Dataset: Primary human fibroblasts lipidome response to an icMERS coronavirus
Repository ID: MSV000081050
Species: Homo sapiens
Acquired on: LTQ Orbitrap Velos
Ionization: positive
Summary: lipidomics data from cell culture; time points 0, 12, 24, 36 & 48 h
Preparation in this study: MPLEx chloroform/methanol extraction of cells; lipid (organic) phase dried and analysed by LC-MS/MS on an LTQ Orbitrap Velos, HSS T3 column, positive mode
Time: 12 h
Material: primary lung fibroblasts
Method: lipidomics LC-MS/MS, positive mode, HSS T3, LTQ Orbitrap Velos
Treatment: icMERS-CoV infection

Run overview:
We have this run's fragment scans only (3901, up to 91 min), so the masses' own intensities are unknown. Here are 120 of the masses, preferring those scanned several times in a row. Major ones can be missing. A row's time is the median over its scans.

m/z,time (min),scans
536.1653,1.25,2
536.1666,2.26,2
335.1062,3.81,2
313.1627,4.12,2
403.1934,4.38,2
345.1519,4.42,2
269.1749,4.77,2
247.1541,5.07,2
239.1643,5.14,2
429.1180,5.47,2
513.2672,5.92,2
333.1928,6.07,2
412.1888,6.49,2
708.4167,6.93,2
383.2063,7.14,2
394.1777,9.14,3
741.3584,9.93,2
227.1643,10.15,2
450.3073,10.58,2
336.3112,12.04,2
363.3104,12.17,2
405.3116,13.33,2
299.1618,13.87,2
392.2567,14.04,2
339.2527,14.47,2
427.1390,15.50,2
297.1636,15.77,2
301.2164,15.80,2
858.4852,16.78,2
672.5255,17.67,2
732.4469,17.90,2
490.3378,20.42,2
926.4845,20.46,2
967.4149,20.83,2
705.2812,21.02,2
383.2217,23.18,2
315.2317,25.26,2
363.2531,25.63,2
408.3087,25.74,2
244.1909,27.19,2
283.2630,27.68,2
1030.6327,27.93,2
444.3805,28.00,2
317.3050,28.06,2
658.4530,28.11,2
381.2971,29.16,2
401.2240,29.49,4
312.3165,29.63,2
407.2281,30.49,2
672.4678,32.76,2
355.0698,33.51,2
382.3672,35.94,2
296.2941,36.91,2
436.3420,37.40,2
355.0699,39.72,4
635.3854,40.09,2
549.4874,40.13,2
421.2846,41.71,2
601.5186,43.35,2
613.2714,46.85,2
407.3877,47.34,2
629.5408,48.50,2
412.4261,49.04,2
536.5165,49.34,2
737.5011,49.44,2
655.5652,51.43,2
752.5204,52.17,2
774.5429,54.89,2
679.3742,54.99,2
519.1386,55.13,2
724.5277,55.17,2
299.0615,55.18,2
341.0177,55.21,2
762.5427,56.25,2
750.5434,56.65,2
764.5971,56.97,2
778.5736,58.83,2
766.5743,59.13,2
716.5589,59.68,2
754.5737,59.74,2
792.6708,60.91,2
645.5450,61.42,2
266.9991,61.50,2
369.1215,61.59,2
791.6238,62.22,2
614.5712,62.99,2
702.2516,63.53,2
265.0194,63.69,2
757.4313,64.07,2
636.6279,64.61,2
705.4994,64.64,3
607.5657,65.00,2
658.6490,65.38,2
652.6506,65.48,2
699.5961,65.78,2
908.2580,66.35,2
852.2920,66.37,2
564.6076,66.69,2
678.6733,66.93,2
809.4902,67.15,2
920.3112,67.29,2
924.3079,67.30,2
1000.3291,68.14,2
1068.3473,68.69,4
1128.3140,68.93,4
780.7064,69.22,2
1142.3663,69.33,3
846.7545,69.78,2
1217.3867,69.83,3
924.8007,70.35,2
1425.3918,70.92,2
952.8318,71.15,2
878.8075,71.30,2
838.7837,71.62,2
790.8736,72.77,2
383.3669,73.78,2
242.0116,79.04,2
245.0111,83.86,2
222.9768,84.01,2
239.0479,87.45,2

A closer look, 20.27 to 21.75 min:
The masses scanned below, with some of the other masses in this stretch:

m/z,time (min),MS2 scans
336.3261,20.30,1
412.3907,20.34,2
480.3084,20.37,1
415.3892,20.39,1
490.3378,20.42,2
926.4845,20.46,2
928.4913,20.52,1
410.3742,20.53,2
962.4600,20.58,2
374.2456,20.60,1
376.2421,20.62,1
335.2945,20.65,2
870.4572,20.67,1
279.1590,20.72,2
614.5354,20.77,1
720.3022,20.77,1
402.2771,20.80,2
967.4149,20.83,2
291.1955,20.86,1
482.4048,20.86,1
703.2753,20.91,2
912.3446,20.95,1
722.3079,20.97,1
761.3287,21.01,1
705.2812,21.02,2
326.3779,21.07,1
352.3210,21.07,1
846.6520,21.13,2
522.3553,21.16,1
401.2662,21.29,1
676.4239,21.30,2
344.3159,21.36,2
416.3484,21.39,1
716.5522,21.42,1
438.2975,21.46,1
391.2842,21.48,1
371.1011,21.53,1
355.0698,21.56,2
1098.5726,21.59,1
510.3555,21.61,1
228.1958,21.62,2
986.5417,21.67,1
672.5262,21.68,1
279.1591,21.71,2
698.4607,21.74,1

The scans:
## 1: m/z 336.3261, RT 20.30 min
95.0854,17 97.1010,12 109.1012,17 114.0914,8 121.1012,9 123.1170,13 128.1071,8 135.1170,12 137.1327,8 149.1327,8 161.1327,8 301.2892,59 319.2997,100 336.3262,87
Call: The ion is C22H42NO+.

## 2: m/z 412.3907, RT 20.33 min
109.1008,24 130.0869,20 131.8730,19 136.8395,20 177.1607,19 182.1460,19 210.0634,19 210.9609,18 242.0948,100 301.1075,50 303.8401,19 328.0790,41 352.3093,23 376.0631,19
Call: By mass alone: 130.0869 C6H12NO2+, 109.1008 C8H13+.

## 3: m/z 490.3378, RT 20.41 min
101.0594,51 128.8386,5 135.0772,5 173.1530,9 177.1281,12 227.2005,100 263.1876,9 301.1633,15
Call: By mass alone: 101.0594 C5H9O2+. Candidate ion formulas, none certain: C25H48NO8+, score 0.56.

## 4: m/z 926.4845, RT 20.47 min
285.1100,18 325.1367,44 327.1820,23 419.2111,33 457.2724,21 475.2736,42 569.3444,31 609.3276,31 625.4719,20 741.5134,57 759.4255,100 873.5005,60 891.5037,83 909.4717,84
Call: The ion is C57H68NO10+. This scan alone may not settle the call.

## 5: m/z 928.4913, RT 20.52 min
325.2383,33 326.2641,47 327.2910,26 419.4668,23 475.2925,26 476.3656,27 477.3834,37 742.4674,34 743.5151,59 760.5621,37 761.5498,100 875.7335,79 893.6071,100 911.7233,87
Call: Tentative composition C57H68NO10+. What was isolated is the M+2 isotope of that ion.

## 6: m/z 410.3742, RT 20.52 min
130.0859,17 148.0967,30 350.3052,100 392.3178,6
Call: By mass alone: 148.0967 C6H14NO3+, 130.0859 C6H12NO2+. Candidate ion formulas, none certain: C24H48N3O2+, score 0.16.

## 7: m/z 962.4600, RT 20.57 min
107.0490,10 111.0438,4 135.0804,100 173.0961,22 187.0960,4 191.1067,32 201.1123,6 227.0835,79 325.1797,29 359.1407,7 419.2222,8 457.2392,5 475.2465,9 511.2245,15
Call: By mass alone: 135.0804 C9H11O+, 107.0490 C7H7O+.

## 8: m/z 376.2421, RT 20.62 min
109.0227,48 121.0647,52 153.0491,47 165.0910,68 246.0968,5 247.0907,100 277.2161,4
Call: Tentative composition C20H37ClNO3+. What was isolated is the M+2 isotope of that ion.

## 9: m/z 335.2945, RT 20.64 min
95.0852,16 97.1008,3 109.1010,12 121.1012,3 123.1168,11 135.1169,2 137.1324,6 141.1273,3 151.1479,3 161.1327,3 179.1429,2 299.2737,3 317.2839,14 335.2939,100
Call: Mass differences fit H2O to 317.2839, 2 H2O to 299.2737. Likely formula C22H38O2 ([M+H]+, ion C22H39O2+).

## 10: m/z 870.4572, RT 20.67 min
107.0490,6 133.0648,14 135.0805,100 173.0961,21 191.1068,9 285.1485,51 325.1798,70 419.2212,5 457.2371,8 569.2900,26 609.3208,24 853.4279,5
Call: Likely formula C54H60O9 ([M+NH4]+, ion C54H64NO9+).
Ranked candidates for C54H60O9 [M+NH4]+: CC1(C)c2ccc(cc2)OCC(O)COc2ccc(cc2)C(C)(C)c2ccc(cc2)OCC(O)COc2ccc(cc2)C(C)(C)c2ccc(cc2)OCC(O)COc2ccc1cc2 (0.16); CC(C)(c1ccc(O)cc1)c1ccc(OCC(O)COc2ccc(C(C)(C)c3ccc(OCC(O)COc4ccc(C(C)(C)c5ccc(OCC6CO6)cc5)cc4)cc3)cc2)cc1 (in silico) (0.06); C=C(C)c1ccccc1OCC(O)COc1ccc(C(C)(C)c2ccc(OCC(O)COc3ccc(C(C)(C)c4ccc(OCC(O)COc5ccccc5)cc4)cc3)cc2)cc1 (in silico) (0.03); none of these (0.75)

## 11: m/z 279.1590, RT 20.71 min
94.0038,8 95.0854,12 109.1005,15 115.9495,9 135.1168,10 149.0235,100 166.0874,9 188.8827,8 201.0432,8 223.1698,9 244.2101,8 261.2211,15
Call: Likely formula C16H22O4 ([M+H]+, ion C16H23O4+).

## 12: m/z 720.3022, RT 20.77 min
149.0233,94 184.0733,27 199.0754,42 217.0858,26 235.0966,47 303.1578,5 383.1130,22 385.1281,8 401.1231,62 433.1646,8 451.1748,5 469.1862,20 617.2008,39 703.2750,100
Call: Mass differences fit NH3 to 703.2750. Tentative composition C39H46NO12+.

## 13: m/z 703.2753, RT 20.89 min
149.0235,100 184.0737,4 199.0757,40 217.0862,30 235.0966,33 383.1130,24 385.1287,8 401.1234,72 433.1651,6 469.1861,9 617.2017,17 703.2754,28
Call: Candidate ion formulas, none certain: C39H43O12+, score 0.53. Top candidate: [M+H]+ of C39H42O12.

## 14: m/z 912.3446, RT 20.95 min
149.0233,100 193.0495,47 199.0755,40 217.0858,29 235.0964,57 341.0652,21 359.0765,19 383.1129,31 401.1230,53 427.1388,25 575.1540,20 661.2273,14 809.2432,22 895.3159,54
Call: Mass differences fit NH3 to 895.3159. Likely formula C49H50O16 ([M+NH4]+, ion C49H54NO16+).

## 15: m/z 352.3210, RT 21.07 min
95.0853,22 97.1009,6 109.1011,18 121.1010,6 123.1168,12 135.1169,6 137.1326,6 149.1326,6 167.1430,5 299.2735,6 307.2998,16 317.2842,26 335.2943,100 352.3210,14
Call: The ion is C22H42NO2+.

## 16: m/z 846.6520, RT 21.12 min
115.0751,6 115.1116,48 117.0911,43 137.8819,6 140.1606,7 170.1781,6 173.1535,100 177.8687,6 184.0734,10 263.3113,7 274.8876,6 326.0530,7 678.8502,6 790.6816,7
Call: Tentative composition C43H92NO14+.
Ranked candidates for C43H88O14 [M+NH4]+: CCCCOCC(C)OCC(C)OCC(C)OCC(C)OCC(C)OCC(C)OCC(C)OCC(C)OCC(C)OCC(C)OCC(C)OCC(C)OCC(C)O (in silico) (0.13); CCCCOC(C)COC(C)COC(C)COC(C)COC(C)COC(C)COC(C)COC(C)COC(C)COC(C)COC(C)COC(C)COC(C)CO (0.07); CCCCOCCCOCCCOCCCOCCCOCCCOCCCOCCCOCCCOCCCOCCCOCCCOCCCOCCCO (0.04); none of these (0.76)

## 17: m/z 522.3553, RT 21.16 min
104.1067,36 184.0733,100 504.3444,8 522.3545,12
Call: Fragments are those of a lysophosphatidylcholine. Mass fits LPC 18:1, C26H52NO7P, as [M+H]+.

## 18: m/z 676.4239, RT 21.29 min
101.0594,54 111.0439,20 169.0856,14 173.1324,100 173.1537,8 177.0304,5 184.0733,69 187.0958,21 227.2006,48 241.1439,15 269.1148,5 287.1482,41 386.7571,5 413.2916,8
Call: By mass alone: 173.1537 C10H21O2+, 173.1324 C13H17+, 111.0439 C6H7O2+, 101.0594 C5H9O2+.

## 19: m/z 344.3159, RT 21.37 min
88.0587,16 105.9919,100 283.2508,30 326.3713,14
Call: The ion is C20H42NO3+.

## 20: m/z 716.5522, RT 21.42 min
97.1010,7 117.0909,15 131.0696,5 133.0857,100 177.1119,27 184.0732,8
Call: Tentatively CCCCCCCCCCCCCCOCCOCCOCCOCCOCCOCCOCCOCCOCCOCCOCCO or a related isomer (C36H74O12, [M+NH4]+). Class: Organooxygen compounds.

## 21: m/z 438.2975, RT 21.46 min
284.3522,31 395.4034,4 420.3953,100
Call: The ion is C21H45NO6P+. This scan alone may not settle the call. Much of the strong signal is not assigned to this ion.

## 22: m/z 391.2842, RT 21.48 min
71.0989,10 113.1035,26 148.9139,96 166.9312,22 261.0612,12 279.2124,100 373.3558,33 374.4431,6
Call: Tentative composition C24H39O4+. This scan alone may not settle the call. Much of the strong signal is not assigned to this ion.

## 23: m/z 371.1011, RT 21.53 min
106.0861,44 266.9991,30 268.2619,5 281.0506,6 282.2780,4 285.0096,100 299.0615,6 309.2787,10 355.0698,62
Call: Reads as siloxane background ion. This scan alone may not settle the call.

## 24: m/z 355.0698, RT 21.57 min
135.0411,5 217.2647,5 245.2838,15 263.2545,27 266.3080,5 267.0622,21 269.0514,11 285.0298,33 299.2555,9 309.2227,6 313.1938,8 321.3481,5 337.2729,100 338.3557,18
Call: Reads as siloxane background ion. This scan alone may not settle the call.

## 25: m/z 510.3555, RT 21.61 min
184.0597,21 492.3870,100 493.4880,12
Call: Tentative composition C25H53NO7P+. This scan alone may not settle the call. Much of the strong signal is not assigned to this ion.

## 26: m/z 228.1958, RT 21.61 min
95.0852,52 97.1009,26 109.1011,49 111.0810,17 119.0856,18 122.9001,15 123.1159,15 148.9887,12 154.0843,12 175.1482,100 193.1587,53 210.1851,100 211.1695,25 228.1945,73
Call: Likely formula C13H25NO2 ([M+H]+, ion C13H26NO2+). Class: Fatty Acyls.
Ranked candidates for C13H25NO2 [M+H]+: 13-aminotridec-8-enoic acid, NCCCCC=CCCCCCCC(=O)O (0.31); none of these (0.69)

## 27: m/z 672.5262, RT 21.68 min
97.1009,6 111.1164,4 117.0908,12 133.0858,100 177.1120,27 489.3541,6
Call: Likely formula C34H70O11 ([M+NH4]+, ion C34H74NO11+).
Ranked candidates for C34H70O11 [M+NH4]+: CCCCCCCCCCCCCCOCCOCCOCCOCCOCCOCCOCCOCCOCCOCCO (0.49); none of these (0.51)

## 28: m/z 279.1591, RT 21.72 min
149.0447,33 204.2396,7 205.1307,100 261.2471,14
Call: The ion is C16H23O4+. This scan alone may not settle the call. Much of the strong signal is not assigned to this ion.

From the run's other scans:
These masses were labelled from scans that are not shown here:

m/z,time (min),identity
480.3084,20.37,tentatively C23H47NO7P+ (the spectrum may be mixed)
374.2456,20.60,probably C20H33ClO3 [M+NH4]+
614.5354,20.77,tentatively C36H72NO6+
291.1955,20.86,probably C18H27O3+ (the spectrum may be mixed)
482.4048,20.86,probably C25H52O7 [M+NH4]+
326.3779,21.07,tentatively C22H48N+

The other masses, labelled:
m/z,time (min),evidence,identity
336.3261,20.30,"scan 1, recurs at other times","C22H42NO+ (perhaps background, or a peak's tail)"
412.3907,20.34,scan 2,unlabelled
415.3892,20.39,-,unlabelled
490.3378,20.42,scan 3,unlabelled
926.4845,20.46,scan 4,probably C57H68NO10+
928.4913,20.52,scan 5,perhaps an isotope peak of C57H68NO10+
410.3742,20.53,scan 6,unlabelled
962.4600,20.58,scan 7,unlabelled
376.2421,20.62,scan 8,perhaps an isotope peak of C20H37ClNO3+
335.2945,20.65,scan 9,probably C22H38O2 [M+H]+
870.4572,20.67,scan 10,probably C54H60O9 [M+NH4]+
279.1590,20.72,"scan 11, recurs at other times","probably C16H22O4 [M+H]+ (perhaps background, or a peak's tail)"
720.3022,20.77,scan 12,tentatively C39H46NO12+
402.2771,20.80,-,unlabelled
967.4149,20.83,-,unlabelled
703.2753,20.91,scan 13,unlabelled
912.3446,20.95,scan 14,probably C49H50O16 [M+NH4]+
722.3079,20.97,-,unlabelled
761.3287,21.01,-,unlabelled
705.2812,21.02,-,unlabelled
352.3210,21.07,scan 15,C22H42NO2+
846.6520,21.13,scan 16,tentatively C43H92NO14+
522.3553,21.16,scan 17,"LPC 18:1, C26H52NO7P [M+H]+"
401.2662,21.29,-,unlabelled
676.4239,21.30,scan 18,unlabelled
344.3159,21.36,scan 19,probably C20H42NO3+
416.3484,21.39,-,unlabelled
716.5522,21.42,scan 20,"tentatively CCCCCCCCCCCCCCOCCOCCOCCOCCOCCOCCOCCOCCOCCOCCOCCO or an isomer, C36H74O12 [M+NH4]+, usually a lab contaminant"
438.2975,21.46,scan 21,probably C21H45NO6P+ (the spectrum may be mixed)
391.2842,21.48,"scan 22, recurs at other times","tentatively C24H39O4+ (the spectrum may be mixed) (perhaps background, or a peak's tail)"
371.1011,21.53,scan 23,probably a siloxane background ion
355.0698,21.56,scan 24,probably a siloxane background ion
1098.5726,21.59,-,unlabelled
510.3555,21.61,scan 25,tentatively C25H53NO7P+ (the spectrum may be mixed)
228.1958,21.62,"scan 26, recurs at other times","probably C13H25NO2 [M+H]+ (perhaps background, or a peak's tail)"
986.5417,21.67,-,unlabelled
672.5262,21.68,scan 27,probably C34H70O11 [M+NH4]+
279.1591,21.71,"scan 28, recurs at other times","probably C16H23O4+ (the spectrum may be mixed) (perhaps background, or a peak's tail)"
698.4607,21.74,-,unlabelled